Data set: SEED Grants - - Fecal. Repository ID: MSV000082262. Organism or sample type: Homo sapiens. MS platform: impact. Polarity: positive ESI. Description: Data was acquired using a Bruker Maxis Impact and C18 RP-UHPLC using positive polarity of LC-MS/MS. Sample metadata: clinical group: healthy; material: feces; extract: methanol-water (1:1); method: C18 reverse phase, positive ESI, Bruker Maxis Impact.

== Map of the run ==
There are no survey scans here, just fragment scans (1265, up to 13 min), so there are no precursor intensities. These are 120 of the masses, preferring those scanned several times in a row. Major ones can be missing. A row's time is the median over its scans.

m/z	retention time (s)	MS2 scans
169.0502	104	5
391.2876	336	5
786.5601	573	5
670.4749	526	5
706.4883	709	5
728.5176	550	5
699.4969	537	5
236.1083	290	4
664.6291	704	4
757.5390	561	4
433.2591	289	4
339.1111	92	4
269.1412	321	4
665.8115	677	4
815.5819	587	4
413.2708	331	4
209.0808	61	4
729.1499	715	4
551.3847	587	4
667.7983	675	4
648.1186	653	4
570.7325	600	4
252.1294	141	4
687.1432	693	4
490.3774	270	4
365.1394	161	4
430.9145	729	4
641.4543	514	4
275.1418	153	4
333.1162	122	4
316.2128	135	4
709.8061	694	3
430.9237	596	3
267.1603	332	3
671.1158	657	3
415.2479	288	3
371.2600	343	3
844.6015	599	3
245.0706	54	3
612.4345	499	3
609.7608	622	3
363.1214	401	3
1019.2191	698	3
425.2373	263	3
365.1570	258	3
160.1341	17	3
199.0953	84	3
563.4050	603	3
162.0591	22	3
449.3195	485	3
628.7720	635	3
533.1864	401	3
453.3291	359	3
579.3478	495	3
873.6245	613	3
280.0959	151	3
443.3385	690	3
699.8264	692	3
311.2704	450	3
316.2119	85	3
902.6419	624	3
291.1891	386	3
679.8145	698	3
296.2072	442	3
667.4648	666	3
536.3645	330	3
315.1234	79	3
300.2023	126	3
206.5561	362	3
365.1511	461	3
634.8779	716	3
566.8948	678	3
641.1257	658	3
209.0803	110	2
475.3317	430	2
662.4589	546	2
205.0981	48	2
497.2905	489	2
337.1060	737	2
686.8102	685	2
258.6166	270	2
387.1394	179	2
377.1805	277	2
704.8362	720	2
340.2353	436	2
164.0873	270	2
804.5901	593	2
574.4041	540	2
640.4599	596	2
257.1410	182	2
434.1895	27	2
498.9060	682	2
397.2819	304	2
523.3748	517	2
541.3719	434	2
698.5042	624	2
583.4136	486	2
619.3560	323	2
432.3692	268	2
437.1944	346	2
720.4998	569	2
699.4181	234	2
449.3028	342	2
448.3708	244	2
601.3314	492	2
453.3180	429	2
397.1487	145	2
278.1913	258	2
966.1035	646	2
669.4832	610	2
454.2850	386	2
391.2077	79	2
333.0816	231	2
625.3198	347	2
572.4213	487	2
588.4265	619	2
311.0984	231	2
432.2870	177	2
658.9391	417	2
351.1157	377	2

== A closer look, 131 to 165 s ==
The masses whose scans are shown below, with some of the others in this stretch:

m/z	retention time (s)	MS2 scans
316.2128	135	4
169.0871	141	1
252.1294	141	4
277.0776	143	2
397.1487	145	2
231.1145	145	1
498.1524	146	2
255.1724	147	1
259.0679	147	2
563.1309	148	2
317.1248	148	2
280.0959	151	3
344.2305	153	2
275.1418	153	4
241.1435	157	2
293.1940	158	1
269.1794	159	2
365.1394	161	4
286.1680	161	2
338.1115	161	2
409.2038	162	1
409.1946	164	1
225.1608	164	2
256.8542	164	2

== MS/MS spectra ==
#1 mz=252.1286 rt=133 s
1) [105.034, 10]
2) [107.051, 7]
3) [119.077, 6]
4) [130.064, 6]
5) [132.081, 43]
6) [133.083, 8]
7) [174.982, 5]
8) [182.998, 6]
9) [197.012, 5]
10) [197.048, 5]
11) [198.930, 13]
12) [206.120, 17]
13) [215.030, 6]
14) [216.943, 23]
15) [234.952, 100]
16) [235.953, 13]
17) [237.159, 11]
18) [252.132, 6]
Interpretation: Reads as inorganic or metal-containing ion. This scan alone may not settle the call.

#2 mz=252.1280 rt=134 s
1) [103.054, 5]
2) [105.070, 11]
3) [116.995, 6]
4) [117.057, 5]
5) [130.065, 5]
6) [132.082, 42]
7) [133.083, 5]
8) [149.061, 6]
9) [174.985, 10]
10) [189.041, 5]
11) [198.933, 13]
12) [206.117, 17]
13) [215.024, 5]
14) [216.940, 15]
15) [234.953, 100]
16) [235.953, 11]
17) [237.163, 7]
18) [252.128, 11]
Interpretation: Reads as inorganic or metal-containing ion. This scan alone may not settle the call.

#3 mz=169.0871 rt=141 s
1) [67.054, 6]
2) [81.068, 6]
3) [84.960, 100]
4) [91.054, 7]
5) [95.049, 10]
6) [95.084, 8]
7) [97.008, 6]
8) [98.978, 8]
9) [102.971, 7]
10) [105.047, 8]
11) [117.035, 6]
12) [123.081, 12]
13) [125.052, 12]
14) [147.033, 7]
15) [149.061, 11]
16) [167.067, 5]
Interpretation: Ion formula probably C9H13O3+. Much of the strong signal is not assigned to this ion.

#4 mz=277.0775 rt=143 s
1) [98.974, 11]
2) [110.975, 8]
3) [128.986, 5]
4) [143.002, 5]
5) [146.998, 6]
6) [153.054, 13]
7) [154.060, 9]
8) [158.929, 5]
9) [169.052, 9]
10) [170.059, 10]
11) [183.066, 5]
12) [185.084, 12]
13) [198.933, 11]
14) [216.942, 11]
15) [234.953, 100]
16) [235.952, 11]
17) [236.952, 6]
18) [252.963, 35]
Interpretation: Ion formula probably C12H13N4O2S+. This scan alone may not settle the call. Much of the strong signal is not assigned to this ion.

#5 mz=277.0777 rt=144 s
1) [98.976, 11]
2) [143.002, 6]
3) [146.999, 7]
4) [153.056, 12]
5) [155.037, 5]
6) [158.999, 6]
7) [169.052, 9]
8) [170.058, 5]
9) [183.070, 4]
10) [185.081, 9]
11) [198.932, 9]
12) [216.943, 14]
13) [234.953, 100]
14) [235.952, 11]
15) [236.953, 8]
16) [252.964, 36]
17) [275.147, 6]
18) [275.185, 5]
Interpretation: Ion formula probably C12H13N4O2S+. This scan alone may not settle the call. Much of the strong signal is not assigned to this ion.

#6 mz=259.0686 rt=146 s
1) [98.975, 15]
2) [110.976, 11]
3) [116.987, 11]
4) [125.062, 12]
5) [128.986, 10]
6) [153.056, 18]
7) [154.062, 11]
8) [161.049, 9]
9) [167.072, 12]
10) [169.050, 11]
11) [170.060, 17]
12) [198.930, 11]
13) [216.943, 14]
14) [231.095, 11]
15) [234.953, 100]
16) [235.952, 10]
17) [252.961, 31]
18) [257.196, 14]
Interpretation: By mass alone: 125.062 C7H9O2+. No confident formula. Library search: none.

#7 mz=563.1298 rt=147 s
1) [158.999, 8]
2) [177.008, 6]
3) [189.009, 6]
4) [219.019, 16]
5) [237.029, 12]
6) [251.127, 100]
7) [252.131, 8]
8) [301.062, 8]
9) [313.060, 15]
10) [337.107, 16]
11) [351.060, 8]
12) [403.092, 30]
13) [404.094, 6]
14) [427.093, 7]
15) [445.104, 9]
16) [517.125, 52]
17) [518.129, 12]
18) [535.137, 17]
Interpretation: Losses from the precursor: CO to 535.137, CH2O2 to 517.125. No confident formula. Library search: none.

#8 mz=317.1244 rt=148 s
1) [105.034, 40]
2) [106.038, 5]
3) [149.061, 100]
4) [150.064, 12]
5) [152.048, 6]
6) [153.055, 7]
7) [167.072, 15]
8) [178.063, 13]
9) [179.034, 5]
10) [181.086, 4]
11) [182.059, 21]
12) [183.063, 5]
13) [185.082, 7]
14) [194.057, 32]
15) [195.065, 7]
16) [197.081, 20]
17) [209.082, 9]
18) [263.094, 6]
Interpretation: Ion formula probably C14H21O8+. This spectrum alone may not be enough to confirm it.
Peak formulas, by exact mass:
- 105.034: C7H5O+
- 149.061: C9H9O2+
- 153.055: C8H9O3+
- 167.072: C9H11O3+
- 181.086: C10H13O3+
- 185.082: C9H13O4+
- 195.065: C10H11O4+
- 197.081: C10H13O4+
- 209.082: C11H13O4+
- 263.094: C14H15O5+ (loss of 3 H2O)

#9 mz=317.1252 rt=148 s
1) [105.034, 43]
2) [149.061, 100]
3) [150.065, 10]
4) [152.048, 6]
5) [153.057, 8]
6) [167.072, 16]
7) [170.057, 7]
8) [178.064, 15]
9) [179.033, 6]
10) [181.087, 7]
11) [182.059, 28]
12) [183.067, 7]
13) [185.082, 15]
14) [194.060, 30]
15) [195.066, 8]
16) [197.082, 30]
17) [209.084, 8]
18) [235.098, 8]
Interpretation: Likely formula C14H20O8 ([M+H]+, ion C14H21O8+). This scan alone may not settle the call.
Peak formulas, by exact mass:
- 105.034: C7H5O+
- 149.061: C9H9O2+
- 153.057: C8H9O3+
- 167.072: C9H11O3+
- 181.087: C10H13O3+
- 183.067: C9H11O4+
- 185.082: C9H13O4+
- 197.082: C10H13O4+
- 235.098: C13H15O4+

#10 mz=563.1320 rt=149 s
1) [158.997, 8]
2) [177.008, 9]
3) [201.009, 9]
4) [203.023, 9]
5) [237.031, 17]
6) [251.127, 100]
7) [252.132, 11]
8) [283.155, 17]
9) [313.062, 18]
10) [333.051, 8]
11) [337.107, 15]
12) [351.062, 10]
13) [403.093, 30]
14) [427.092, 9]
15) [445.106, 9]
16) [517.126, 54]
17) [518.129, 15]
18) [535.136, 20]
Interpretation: Losses from the precursor: CO to 535.136, CH2O2 to 517.126. No confident formula. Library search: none.

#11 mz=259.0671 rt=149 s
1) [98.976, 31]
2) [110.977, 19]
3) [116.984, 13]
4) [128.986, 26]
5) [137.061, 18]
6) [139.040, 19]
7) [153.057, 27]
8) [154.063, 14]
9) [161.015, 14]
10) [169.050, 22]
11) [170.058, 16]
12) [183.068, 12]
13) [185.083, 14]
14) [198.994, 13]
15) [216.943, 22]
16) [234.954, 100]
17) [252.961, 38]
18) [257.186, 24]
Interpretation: Likely calcium adduct ion: CaC8H17N3O2S+.

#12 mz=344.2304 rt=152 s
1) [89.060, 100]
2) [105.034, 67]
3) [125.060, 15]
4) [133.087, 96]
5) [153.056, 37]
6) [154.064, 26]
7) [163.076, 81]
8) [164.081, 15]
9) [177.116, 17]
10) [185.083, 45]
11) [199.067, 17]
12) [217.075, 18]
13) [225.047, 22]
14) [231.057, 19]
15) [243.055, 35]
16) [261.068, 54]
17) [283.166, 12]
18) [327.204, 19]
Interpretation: [M+NH4]+ of C14H30O8, probably heptaethylene glycol, OCCOCCOCCOCCOCCOCCOCCO.
Candidates for C14H30O8 [M+NH4]+, with the chance of each:
- heptaethylene glycol, OCCOCCOCCOCCOCCOCCOCCO: 72%
- something else: 28%
Peak formulas, by exact mass:
- 89.060: C4H9O2+
- 105.034: C7H5O+
- 125.060: C7H9O2+
- 133.087: C6H13O3+
- 153.056: C8H9O3+
- 163.076: C10H11O2+
- 185.083: C9H13O4+
- 327.204: C14H31O8+ (loss of NH3)

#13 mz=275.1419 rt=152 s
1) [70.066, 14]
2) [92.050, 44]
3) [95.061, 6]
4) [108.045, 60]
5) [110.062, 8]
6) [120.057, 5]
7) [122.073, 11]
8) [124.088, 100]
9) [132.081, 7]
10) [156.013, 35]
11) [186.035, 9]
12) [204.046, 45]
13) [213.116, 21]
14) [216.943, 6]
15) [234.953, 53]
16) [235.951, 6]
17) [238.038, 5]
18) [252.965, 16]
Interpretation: By mass alone: 110.062 C6H8NO+, 95.061 C5H7N2+, 70.066 C4H8N+. No confident formula. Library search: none.

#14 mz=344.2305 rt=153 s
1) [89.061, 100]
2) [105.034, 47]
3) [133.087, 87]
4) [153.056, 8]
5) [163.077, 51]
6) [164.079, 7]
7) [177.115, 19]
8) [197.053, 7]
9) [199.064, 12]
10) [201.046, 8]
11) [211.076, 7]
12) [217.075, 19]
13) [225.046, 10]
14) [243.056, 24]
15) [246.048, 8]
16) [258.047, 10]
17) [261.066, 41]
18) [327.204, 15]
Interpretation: [M+NH4]+ of C14H30O8, probably heptaethylene glycol, OCCOCCOCCOCCOCCOCCOCCO.
Candidates for C14H30O8 [M+NH4]+, with the chance of each:
- heptaethylene glycol, OCCOCCOCCOCCOCCOCCOCCO: 72%
- something else: 28%
Peak formulas, by exact mass:
- 89.061: C4H9O2+
- 105.034: C7H5O+
- 133.087: C6H13O3+
- 153.056: C8H9O3+
- 163.077: C10H11O2+
- 327.204: C14H31O8+ (loss of NH3)

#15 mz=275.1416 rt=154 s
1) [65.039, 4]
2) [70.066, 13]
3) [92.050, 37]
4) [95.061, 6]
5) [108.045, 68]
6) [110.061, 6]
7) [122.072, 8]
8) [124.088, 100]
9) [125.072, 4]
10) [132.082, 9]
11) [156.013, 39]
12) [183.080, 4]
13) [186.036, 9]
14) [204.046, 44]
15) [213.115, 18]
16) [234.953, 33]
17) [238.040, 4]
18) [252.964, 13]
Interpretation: By mass alone: 95.061 C5H7N2+, 70.066 C4H8N+. No confident formula. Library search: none.

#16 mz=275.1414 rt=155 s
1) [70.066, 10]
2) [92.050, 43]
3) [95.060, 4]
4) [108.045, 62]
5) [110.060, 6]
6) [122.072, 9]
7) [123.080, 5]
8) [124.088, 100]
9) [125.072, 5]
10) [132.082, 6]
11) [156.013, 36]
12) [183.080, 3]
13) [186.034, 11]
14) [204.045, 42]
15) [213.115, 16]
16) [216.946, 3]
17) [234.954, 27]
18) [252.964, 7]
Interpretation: By mass alone: 70.066 C4H8N+. Candidate ion formulas, none certain: C15H19N2O3+, score 0.08. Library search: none.

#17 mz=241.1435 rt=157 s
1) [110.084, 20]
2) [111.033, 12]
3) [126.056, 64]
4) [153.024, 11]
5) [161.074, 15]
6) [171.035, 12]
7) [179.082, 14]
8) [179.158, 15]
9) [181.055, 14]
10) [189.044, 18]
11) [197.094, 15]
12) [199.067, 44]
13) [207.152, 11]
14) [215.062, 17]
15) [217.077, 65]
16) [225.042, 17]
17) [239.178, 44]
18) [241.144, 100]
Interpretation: No confident formula. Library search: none.

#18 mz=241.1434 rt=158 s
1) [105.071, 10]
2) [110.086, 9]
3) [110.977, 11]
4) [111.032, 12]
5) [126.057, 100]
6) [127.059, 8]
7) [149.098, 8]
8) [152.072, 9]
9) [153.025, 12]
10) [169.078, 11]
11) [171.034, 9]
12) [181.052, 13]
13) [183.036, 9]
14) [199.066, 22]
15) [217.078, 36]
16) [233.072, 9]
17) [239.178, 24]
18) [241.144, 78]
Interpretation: No confident formula. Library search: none.

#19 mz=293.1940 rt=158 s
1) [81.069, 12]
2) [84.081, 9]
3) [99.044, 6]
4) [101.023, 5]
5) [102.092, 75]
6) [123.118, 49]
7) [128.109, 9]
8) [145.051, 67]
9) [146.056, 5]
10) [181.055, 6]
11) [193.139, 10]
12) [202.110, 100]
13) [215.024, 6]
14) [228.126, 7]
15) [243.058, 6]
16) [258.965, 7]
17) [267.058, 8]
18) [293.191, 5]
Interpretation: By mass alone: 123.118 C9H15+, 84.081 C5H10N+. No confident formula. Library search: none.

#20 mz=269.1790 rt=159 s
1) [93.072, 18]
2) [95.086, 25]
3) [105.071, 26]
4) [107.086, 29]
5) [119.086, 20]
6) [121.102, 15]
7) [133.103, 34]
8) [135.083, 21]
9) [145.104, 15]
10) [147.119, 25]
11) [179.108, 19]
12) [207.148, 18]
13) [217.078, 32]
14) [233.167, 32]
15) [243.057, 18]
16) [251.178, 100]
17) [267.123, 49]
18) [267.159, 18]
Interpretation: By mass alone: 121.102 C9H13+, 107.086 C8H11+, 95.086 C7H11+, 93.072 C7H9+. No confident formula. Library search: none.

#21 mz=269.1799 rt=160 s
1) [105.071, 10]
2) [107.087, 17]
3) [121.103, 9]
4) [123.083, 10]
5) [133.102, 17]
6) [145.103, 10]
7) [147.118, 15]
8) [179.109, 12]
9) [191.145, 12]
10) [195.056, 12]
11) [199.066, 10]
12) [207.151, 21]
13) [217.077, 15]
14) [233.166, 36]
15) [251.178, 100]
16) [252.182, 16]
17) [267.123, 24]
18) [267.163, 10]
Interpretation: By mass alone: 121.103 C9H13+, 107.087 C8H11+. No confident formula. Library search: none.

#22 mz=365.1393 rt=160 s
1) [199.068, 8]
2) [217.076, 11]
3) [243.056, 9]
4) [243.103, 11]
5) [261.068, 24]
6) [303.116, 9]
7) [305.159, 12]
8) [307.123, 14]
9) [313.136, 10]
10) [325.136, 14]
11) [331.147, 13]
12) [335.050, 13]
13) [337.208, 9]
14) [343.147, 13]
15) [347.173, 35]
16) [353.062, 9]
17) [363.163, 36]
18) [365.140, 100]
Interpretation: No confident formula. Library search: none.

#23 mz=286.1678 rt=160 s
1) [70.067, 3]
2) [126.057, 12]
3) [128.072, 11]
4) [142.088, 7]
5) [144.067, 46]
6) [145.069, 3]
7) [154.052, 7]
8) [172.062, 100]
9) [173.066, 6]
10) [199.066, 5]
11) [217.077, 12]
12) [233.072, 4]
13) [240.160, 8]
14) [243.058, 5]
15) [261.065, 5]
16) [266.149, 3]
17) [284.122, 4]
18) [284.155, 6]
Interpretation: Likely formula C14H23NO5 ([M+H]+, ion C14H24NO5+).
Peak formulas, by exact mass:
- 126.057: C6H8NO2+
- 128.072: C6H10NO2+
- 142.088: C7H12NO2+
- 144.067: C6H10NO3+
- 154.052: C7H8NO3+
- 172.062: C7H10NO4+
- 240.160: C13H22NO3+ (loss of CH2O2)

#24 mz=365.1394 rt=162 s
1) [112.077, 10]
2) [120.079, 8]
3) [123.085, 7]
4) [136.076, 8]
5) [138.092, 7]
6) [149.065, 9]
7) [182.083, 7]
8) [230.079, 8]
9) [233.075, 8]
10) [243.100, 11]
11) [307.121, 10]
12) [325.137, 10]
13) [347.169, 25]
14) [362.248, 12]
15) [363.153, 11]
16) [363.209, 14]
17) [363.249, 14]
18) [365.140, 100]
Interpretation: Ion formula probably C20H22NaO5+. Another ion of the same compound would help confirm this.

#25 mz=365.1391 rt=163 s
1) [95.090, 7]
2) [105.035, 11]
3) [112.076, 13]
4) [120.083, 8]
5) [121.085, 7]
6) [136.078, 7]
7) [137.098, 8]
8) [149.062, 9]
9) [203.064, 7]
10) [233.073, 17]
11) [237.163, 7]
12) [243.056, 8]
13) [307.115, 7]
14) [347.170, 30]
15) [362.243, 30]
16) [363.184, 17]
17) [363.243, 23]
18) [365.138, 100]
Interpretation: Ion formula probably C20H22NaO5+. Another ion of the same compound would help confirm this.

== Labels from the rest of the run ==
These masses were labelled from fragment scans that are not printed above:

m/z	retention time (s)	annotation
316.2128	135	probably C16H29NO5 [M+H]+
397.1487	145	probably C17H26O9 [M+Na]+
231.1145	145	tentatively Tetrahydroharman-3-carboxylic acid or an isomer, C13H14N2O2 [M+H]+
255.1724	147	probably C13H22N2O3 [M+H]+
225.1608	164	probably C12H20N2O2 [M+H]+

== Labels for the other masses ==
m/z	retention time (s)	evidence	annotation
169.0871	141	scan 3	tentatively C9H13O3+ (the spectrum may be mixed)
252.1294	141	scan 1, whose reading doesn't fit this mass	unknown
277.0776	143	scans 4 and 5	tentatively C12H13N4O2S+ (the spectrum may be mixed)
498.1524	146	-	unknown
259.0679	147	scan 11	probably a calcium adduct ion
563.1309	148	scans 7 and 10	unknown
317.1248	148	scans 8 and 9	probably C14H20O8 [M+H]+
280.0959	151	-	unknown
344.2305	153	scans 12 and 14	likely heptaethylene glycol, C14H30O8 [M+NH4]+, usually a lab contaminant
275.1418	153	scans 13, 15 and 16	unknown
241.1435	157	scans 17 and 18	unknown
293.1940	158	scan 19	unknown
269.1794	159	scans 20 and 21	unknown
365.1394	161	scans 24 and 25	tentatively C20H22NaO5+
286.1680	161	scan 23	probably C14H23NO5 [M+H]+
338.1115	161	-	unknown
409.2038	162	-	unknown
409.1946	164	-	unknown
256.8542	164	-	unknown